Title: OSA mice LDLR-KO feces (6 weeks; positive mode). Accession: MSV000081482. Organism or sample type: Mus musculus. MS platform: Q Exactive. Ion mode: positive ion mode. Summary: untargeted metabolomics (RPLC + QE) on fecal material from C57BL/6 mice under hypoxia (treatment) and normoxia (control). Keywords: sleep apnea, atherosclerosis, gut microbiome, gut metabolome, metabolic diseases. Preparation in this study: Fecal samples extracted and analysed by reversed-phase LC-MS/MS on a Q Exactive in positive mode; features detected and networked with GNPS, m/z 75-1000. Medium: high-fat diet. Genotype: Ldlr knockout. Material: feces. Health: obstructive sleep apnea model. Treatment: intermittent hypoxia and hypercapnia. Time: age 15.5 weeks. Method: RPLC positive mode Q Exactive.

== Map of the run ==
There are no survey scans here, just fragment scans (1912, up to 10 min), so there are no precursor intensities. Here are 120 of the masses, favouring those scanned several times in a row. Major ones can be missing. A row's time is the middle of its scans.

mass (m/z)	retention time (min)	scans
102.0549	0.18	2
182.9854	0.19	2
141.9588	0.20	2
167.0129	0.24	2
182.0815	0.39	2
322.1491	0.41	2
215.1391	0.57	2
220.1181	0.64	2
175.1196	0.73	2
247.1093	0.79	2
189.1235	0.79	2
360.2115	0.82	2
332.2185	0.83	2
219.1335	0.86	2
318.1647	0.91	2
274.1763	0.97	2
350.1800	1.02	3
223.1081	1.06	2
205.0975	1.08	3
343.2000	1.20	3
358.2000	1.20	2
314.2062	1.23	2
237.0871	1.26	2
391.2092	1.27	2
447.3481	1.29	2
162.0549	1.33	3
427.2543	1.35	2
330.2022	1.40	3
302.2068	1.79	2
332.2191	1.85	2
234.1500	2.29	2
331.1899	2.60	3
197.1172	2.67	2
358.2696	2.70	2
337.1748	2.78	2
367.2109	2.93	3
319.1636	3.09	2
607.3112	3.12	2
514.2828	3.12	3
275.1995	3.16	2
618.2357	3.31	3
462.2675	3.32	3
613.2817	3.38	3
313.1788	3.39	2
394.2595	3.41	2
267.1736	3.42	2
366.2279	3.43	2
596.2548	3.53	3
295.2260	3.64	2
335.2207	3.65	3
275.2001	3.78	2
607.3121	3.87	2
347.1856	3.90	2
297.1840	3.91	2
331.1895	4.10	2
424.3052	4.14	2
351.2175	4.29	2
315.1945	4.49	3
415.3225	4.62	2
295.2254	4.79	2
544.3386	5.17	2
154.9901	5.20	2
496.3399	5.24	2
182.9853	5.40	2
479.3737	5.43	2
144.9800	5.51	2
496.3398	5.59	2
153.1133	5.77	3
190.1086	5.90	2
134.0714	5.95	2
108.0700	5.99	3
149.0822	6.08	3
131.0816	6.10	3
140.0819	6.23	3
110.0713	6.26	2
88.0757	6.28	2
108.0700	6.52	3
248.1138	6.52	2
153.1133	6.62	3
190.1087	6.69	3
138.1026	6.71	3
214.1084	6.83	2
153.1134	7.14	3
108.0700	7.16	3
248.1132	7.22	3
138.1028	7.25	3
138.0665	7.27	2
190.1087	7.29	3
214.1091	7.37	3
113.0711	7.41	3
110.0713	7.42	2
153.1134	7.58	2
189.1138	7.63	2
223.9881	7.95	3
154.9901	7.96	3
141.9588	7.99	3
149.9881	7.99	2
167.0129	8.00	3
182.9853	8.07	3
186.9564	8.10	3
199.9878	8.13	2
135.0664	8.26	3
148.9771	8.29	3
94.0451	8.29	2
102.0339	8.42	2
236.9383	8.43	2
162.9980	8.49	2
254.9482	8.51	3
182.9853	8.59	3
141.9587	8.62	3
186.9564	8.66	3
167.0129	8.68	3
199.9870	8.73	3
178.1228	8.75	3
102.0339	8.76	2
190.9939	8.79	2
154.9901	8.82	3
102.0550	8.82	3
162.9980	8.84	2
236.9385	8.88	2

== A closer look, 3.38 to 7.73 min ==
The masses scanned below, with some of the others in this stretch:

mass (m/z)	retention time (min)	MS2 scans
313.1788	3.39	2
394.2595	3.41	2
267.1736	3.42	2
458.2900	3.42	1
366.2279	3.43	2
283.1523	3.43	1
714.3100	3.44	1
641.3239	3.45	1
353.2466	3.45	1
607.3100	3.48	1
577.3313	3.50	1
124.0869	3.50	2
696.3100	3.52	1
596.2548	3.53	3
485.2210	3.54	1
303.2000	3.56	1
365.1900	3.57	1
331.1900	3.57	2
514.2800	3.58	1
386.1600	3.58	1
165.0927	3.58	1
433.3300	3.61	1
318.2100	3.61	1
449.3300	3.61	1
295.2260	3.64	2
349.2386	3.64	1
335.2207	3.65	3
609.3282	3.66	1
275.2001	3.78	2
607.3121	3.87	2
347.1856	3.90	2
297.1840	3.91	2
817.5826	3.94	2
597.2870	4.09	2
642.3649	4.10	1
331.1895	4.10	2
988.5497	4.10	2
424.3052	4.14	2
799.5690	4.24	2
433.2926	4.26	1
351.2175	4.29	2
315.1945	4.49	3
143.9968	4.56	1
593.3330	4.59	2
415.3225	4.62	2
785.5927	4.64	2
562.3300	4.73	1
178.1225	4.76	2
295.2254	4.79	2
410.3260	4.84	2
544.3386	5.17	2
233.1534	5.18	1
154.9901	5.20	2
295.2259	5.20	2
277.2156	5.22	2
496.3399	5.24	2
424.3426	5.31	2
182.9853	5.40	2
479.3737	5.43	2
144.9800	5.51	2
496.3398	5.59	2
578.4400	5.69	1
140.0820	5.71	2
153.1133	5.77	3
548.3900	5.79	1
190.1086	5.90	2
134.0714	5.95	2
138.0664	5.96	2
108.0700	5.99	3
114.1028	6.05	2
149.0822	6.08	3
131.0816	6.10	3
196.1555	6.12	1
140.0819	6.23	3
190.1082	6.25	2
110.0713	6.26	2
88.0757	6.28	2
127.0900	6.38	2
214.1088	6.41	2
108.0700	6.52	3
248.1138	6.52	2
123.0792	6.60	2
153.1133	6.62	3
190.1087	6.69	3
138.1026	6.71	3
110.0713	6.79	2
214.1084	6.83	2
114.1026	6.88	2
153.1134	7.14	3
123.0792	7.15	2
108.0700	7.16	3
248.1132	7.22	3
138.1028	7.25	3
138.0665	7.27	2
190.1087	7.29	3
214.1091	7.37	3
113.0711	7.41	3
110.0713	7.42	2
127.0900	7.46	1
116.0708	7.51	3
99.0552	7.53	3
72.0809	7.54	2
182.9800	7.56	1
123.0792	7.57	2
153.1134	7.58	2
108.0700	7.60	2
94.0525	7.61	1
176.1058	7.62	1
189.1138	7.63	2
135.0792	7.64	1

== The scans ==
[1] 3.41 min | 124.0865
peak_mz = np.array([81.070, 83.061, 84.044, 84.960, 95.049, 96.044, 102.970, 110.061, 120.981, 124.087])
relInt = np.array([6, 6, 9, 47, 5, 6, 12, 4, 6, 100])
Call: Best ion formula, uncertain: C6H10N3+.

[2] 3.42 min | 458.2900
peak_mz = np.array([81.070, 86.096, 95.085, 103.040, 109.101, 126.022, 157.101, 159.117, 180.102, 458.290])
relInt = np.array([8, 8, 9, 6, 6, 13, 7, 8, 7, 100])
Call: Best ion formula, uncertain: C27H40NO5+. This scan alone may not settle the call. Estimated probability 0.85.
Assigned peaks:
81.070: C6H9+
86.096: C5H12N+
95.085: C7H11+
103.040: C4H7O3+
109.101: C8H13+
157.101: C12H13+
159.117: C12H15+
180.102: C10H14NO2+
458.290: C27H40NO5+ precursor

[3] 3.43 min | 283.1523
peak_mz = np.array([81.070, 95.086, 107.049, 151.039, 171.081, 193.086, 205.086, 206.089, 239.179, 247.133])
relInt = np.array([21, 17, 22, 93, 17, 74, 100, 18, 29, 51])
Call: Neutral losses: 2 H2O to 247.133. Low-mass fragments fit 95.086 C7H11+, 81.070 C6H9+.

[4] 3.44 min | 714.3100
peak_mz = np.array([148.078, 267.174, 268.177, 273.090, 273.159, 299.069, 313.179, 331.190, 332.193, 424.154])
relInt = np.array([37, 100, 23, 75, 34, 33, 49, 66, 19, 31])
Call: No confident match or formula.

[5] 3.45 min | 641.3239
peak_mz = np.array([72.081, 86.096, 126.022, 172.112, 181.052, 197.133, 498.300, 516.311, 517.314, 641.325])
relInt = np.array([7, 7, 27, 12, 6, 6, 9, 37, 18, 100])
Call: Best ion formula, uncertain: C32H45N6O8+. The call may need more than this one scan. Estimated probability 0.58.
Assigned peaks:
72.081: C4H10N+
86.096: C5H12N+
172.112: C12H14N+
181.052: C12H7NO+•
197.133: C15H17+
641.325: C32H45N6O8+ precursor

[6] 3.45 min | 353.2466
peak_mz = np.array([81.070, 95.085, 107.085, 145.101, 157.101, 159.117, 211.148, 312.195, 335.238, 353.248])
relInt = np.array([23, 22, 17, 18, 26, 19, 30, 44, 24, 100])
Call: Best ion formula, uncertain: C24H33O2+. Estimated probability 0.89.
Assigned peaks:
81.070: C6H9+
95.085: C7H11+
107.085: C8H11+
145.101: C11H13+
157.101: C12H13+
159.117: C12H15+
211.148: C16H19+
335.238: C24H31O+
353.248: C24H33O2+ precursor

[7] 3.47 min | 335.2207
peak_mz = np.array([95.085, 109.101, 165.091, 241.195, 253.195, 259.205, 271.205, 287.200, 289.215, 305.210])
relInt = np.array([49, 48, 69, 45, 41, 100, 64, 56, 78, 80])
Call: Likely formula C20H30O4 ([M+H]+, ion C20H31O4+). Estimated probability 0.82.
Assigned peaks:
95.085: C7H11+
109.101: C8H13+
165.091: C10H13O2+
241.195: C18H25+
253.195: C19H25+
259.205: C18H27O+
271.205: C19H27O+
287.200: C19H27O2+
289.215: C19H29O2+
305.210: C19H29O3+

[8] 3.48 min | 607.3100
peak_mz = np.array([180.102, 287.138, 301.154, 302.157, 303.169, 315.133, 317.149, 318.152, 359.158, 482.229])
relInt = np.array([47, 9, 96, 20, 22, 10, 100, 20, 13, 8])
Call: Likely formula C33H42N4O7 ([M+H]+, ion C33H43N4O7+). Estimated probability 0.74. Likely class: Tetrapyrroles and derivatives.
Assigned peaks:
180.102: C10H14NO2+
287.138: C16H19N2O3+
301.154: C17H21N2O3+
303.169: C17H23N2O3+
315.133: C17H19N2O4+
317.149: C17H21N2O4+
482.229: C26H32N3O6+

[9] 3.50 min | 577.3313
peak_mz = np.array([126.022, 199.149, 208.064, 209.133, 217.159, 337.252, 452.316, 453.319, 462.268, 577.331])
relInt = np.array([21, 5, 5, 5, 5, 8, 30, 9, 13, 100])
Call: Best ion formula, uncertain: C31H49N2O6S+. Estimated probability 0.76. Likely class: Steroids and steroid derivatives.
Assigned peaks:
126.022: C2H8NO3S+
199.149: C15H19+
208.064: C7H14NO4S+
217.159: C15H21O+
462.268: C26H40NO4S+
577.331: C31H49N2O6S+ precursor

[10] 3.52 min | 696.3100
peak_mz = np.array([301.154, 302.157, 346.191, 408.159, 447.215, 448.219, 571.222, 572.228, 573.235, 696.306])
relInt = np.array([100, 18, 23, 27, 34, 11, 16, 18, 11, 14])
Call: Likely formula C35H45N5O8S ([M+H]+, ion C35H46N5O8S+). Estimated probability 0.81. Likely class: Tetrapyrroles and derivatives.

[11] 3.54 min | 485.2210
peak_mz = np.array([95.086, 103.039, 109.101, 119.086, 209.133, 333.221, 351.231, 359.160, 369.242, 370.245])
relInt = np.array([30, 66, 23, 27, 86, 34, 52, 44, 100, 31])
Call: Low-mass fragments fit 119.086 C9H11+, 109.101 C8H13+, 103.039 C4H7O3+, 95.086 C7H11+.

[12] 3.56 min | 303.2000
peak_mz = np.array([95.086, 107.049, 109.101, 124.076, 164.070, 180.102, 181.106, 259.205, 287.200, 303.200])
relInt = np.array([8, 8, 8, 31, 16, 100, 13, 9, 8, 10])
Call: Low-mass fragments fit 109.101 C8H13+, 95.086 C7H11+.

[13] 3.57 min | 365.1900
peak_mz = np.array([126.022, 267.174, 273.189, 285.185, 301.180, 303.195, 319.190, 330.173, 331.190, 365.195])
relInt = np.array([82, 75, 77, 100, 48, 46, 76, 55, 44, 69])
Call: Likely calcium adduct ion: CaC15H35NO4S+. Estimated probability 0.51.

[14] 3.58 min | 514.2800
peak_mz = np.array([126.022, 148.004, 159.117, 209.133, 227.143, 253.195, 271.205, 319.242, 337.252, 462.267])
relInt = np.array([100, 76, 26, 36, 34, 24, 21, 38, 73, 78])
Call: Best ion formula, uncertain: C26H44NO7S+. Estimated probability 0.83.
Assigned peaks:
126.022: C2H8NO3S+
159.117: C12H15+
209.133: C16H17+
227.143: C16H19O+
253.195: C19H25+
271.205: C19H27O+
319.242: C24H31+
337.252: C24H33O+

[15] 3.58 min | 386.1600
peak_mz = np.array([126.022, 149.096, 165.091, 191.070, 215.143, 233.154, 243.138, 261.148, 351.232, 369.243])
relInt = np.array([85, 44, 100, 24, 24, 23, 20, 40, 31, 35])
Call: Likely formula C18H27NO6S ([M+H]+, ion C18H28NO6S+). Estimated probability 0.90.
Possible structures for C18H27NO6S [M+H]+ (probability):
alpha-CEHC taurine, Cc1c(C)c2c(c(C)c1O)CCC(C)(CCC(=O)NCCS(=O)(=O)O)O2, p=0.32
not listed, p=0.68
Assigned peaks:
126.022: C2H8NO3S+
149.096: C10H13O+
165.091: C10H13O2+
191.070: C11H11O3+
215.143: C15H19O+
233.154: C15H21O2+
243.138: C16H19O2+
261.148: C16H21O3+

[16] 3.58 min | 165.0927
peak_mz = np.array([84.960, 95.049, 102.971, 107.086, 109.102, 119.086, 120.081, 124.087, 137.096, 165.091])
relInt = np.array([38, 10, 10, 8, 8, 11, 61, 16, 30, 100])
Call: Low-mass fragments fit 119.086 C9H11+, 109.102 C8H13+, 107.086 C8H11+.

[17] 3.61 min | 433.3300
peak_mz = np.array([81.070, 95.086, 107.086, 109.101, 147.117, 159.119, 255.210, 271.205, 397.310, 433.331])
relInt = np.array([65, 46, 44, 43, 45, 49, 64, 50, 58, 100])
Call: Neutral losses: 2 H2O to 397.310. Low-mass fragments fit 147.117 C11H15+, 109.101 C8H13+, 107.086 C8H11+, 95.086 C7H11+, 81.070 C6H9+.

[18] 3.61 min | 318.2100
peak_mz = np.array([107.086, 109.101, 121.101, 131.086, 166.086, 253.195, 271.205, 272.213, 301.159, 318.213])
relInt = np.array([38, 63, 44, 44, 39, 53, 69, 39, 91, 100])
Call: Low-mass fragments fit 109.101 C8H13+, 107.086 C8H11+.

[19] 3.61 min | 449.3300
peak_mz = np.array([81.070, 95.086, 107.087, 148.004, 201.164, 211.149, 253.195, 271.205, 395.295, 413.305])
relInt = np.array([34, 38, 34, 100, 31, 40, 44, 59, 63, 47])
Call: Best ion formula, uncertain: C27H45O5+. Estimated probability 0.72.
Assigned peaks:
81.070: C6H9+
95.086: C7H11+
107.087: C8H11+
201.164: C15H21+
211.149: C16H19+
271.205: C19H27O+
395.295: C27H39O2+
413.305: C27H41O3+

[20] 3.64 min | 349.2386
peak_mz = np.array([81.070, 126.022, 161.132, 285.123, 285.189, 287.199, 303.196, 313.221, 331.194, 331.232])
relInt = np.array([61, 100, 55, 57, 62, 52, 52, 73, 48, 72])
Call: Likely formula C21H32O4 ([M+H]+, ion C21H33O4+). This scan alone may not settle the call. Estimated probability 0.79.
Possible structures for C21H32O4 [M+H]+ (probability):
Alfadolone, CC12CC(=O)C3C(CCC4CC(O)CCC43C)C1CCC2C(=O)CO, p=0.43
CC(=O)C1(O)CCC2C3CCC4CC(O)CCC4(C)C3C(=O)CC21C, p=0.08
CC1(O)OC2OC3CC24C(CCC14)C1CCC2CC(O)CCC2(C)C31, p=0.06
not listed, p=0.43
Assigned peaks:
81.070: C6H9+
161.132: C12H17+
287.199: C19H27O2+
303.196: C19H27O3+

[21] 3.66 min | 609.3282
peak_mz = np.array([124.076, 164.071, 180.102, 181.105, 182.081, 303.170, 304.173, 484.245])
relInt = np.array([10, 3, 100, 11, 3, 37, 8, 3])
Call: Likely formula C33H44N4O7 ([M+H]+, ion C33H45N4O7+). Estimated probability 0.87. Likely class: Tetrapyrroles and derivatives.
Assigned peaks:
124.076: C7H10NO+
180.102: C10H14NO2+
303.170: C17H23N2O3+

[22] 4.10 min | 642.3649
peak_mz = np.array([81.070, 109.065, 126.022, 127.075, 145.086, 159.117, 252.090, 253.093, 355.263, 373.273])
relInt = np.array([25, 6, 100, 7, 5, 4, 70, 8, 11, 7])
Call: Best ion formula, uncertain: C33H56NO9S+. Estimated probability 0.89.
Assigned peaks:
81.070: C6H9+
109.065: C7H9O+
126.022: C2H8NO3S+
127.075: C7H11O2+
145.086: C7H13O3+
159.117: C12H15+
252.090: C9H18NO5S+
355.263: C24H35O2+
373.273: C24H37O3+

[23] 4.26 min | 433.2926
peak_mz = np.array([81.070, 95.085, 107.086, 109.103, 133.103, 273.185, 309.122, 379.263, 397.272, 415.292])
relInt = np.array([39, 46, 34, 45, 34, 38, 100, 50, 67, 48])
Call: Best ion formula, uncertain: C26H41O5+. Another ion of the same compound would help confirm this. Estimated probability 0.87.
Assigned peaks:
81.070: C6H9+
95.085: C7H11+
107.086: C8H11+
273.185: C18H25O2+
379.263: C26H35O2+
397.272: C26H37O3+

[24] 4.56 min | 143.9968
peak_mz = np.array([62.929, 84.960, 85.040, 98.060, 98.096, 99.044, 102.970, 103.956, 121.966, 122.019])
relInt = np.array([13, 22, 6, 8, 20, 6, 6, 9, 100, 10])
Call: Unknown.

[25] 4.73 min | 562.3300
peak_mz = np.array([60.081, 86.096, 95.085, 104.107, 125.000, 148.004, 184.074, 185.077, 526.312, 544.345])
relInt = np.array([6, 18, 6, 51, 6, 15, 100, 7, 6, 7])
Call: Low-mass fragments fit 104.107 C5H14NO+, 95.085 C7H11+, 86.096 C5H12N+, 60.081 C3H10N+. Often a marker: 104.107 (choline); isomers are possible.

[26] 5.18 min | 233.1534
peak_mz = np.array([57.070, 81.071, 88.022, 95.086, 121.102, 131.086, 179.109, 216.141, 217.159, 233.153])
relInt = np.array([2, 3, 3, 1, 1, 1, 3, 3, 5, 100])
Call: Likely formula C15H20O2 ([M+H]+, ion C15H21O2+).

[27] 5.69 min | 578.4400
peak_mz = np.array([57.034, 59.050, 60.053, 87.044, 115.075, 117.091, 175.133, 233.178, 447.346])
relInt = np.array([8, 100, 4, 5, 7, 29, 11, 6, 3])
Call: Ranked ion formulas (unconfirmed): C34H60NO6+ 0.69. Assuming C34H60NO6+: fragments: 175.133 C9H19O3+, 117.091 C6H13O2+, 115.075 C6H11O2+, 87.044 C4H7O2+, 59.050 C3H7O+, 57.034 C3H5O+.

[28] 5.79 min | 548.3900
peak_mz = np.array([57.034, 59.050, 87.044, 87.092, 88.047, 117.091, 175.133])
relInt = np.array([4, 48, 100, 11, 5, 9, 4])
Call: Low-mass fragments fit 87.092 C4H11N2+, 87.044 C4H7O2+, 59.050 C3H7O+.

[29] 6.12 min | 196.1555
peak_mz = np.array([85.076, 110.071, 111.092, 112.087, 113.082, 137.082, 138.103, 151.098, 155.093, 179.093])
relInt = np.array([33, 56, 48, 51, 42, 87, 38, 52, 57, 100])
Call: Best ion formula, uncertain: C9H18N5+. Estimated probability 0.88.
Assigned peaks:
85.076: C4H9N2+
110.071: C5H8N3+
111.092: C6H11N2+
112.087: C5H10N3+
113.082: C4H9N4+
137.082: C6H9N4+
138.103: C7H12N3+
151.098: C7H11N4+

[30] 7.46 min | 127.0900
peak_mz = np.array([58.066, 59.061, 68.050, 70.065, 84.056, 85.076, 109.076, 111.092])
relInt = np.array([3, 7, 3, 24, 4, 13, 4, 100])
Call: No annotation.

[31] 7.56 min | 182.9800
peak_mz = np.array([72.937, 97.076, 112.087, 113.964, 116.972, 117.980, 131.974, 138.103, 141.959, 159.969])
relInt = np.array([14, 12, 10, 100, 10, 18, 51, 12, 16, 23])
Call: Likely inorganic or metal-containing ion. Estimated probability 0.80.

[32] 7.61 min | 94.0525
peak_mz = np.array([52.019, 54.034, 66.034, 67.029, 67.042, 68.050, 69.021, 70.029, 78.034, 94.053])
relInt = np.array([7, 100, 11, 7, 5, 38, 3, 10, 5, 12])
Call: Low-mass fragments fit 78.034 C5H4N+, 67.029 C3H3N2+, 66.034 C4H4N+, 54.034 C3H4N+, 52.019 C3H2N+.

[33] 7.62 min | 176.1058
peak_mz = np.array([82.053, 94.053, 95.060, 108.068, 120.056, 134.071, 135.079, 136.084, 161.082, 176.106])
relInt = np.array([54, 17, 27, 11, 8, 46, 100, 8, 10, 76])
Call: Not annotated.

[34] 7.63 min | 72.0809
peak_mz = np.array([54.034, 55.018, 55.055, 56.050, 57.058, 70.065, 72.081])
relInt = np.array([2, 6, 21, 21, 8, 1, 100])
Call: Likely formula C4H9N ([M+H]+, ion C4H10N+). Estimated probability 0.91.
Possible structures for C4H9N [M+H]+ (probability):
Pyrrolidine, C1CCNC1, p=0.26
3-Buten-1-amine, C=CCCN, p=0.08
cyclopropyl(methanidyl)azanium, [CH2-][NH2+]C1CC1, p=0.03
not listed, p=0.63
Assigned peaks:
55.055: C4H7+
56.050: C3H6N+
72.081: C4H10N+ precursor

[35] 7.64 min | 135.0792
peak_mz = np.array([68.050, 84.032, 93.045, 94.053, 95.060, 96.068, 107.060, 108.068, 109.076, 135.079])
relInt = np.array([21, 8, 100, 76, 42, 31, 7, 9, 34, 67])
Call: Low-mass fragments fit 107.060 C6H7N2+, 95.060 C5H7N2+, 93.045 C5H5N2+, 68.050 C4H6N+.

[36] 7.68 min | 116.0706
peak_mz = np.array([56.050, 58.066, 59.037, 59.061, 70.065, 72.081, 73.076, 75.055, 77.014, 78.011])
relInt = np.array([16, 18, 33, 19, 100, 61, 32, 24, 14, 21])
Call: Likely Proline, O=C(O)C1CCCN1 (C5H9NO2, [M+H]+). Estimated probability 0.71.
Possible structures for C5H9NO2 [M+H]+ (probability):
Proline, O=C(O)C1CCCN1, p=0.71
2-(prop-1-enylamino)acetic acid, CC=CNCC(=O)O, p=0.05
not listed, p=0.24
Assigned peaks:
56.050: C3H6N+
58.066: C3H8N+
70.065: C4H8N+ pyrrolinium (proline/pyrrolidine immonium)
72.081: C4H10N+

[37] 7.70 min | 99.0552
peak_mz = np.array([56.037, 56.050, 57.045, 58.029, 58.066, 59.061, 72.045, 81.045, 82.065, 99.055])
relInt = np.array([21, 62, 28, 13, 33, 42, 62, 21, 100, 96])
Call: Likely formula C4H6N2O ([M+H]+, ion C4H7N2O+). Estimated probability 0.90.
Assigned peaks:
56.050: C3H6N+
57.045: C2H5N2+
58.029: C2H4NO+
72.045: C3H6NO+
81.045: C4H5N2+
99.055: C4H7N2O+ precursor

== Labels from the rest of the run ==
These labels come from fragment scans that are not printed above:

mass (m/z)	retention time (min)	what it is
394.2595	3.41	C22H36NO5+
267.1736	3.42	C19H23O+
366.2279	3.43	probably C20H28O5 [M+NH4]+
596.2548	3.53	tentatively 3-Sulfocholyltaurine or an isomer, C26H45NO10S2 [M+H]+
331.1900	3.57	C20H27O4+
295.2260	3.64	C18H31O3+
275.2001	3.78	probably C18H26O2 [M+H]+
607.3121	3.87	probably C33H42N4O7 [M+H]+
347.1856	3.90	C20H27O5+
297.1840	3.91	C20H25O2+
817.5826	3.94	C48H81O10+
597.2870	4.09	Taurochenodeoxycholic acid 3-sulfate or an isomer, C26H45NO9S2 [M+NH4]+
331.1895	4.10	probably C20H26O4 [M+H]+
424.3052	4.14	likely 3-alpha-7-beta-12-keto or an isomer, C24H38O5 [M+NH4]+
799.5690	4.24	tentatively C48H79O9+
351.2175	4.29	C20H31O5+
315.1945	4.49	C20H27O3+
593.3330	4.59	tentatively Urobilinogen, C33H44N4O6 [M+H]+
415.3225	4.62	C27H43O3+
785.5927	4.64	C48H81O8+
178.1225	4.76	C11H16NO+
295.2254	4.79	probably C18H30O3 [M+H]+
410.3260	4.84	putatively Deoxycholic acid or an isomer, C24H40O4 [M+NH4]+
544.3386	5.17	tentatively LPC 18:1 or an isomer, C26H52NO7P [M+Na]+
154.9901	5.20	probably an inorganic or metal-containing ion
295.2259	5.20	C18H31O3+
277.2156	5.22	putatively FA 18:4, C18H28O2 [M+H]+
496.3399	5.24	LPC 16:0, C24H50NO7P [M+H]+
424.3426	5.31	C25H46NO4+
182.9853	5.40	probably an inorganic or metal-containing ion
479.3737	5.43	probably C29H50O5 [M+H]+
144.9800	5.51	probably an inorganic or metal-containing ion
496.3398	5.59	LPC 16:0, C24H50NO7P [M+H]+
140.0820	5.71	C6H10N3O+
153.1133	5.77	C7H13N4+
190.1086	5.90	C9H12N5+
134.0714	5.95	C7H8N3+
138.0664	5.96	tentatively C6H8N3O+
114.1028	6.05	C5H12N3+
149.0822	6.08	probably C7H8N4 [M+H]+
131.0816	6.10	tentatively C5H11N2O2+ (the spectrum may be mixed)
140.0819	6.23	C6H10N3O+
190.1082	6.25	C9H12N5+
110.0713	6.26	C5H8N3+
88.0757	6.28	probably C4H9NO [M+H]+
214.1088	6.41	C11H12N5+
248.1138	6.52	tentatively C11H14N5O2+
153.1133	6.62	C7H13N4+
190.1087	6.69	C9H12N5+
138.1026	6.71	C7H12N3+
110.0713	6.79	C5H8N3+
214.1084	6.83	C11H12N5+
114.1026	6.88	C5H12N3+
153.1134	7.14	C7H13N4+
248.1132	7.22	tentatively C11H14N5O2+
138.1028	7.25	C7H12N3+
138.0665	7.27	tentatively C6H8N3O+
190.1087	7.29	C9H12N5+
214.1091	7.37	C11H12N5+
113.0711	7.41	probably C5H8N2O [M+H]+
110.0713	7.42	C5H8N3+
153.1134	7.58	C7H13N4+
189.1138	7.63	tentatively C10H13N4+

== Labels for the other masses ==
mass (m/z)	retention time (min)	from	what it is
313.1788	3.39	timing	probably [M+H-2H2O]+ of the molecule that gives 366.2279 (C20H28O5)
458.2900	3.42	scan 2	tentatively C27H40NO5+
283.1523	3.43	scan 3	unknown
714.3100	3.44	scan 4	unknown
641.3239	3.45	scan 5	tentatively C32H45N6O8+
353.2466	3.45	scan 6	tentatively C24H33O2+
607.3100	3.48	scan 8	probably C33H42N4O7 [M+H]+
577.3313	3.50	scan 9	tentatively C31H49N2O6S+
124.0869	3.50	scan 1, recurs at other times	tentatively C6H10N3+ (perhaps background, or a peak's tail)
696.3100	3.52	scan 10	probably C35H45N5O8S [M+H]+
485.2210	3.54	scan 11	unknown
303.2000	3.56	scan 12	unknown
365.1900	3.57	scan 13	probably a calcium adduct ion
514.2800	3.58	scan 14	tentatively C26H44NO7S+
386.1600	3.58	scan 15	probably C18H27NO6S [M+H]+
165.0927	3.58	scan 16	unknown
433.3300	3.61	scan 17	unknown
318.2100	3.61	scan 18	unknown
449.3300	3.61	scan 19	tentatively C27H45O5+
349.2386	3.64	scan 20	probably C21H32O4 [M+H]+
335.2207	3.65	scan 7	probably C20H30O4 [M+H]+
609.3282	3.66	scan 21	probably C33H44N4O7 [M+H]+
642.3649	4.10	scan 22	tentatively C33H56NO9S+
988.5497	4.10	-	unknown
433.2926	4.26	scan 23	tentatively C26H41O5+
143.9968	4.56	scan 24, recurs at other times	unknown (perhaps background, or a peak's tail)
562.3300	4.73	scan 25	unknown
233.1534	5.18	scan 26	probably C15H20O2 [M+H]+
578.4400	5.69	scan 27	unknown
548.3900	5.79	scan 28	unknown
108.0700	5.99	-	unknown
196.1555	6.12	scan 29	tentatively C9H18N5+
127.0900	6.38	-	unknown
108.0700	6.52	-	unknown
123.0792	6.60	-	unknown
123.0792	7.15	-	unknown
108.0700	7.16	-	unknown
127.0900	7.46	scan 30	unknown
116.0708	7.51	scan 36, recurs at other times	likely Proline, C5H9NO2 [M+H]+ (perhaps background, or a peak's tail)
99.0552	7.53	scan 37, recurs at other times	probably C4H6N2O [M+H]+ (perhaps background, or a peak's tail)
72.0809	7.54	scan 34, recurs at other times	probably C4H9N [M+H]+ (perhaps background, or a peak's tail)
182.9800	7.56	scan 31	probably an inorganic or metal-containing ion
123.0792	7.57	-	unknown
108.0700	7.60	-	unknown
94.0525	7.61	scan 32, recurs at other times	unknown (perhaps background, or a peak's tail)
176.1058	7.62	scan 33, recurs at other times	unknown (perhaps background, or a peak's tail)
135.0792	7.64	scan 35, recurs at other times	unknown (perhaps background, or a peak's tail)

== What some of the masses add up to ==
- At 3.43 min, 2 masses probably come from one molecule, C20H28O5: 366.2279 [M+NH4]+ and 313.1788 [M+H-2H2O]+.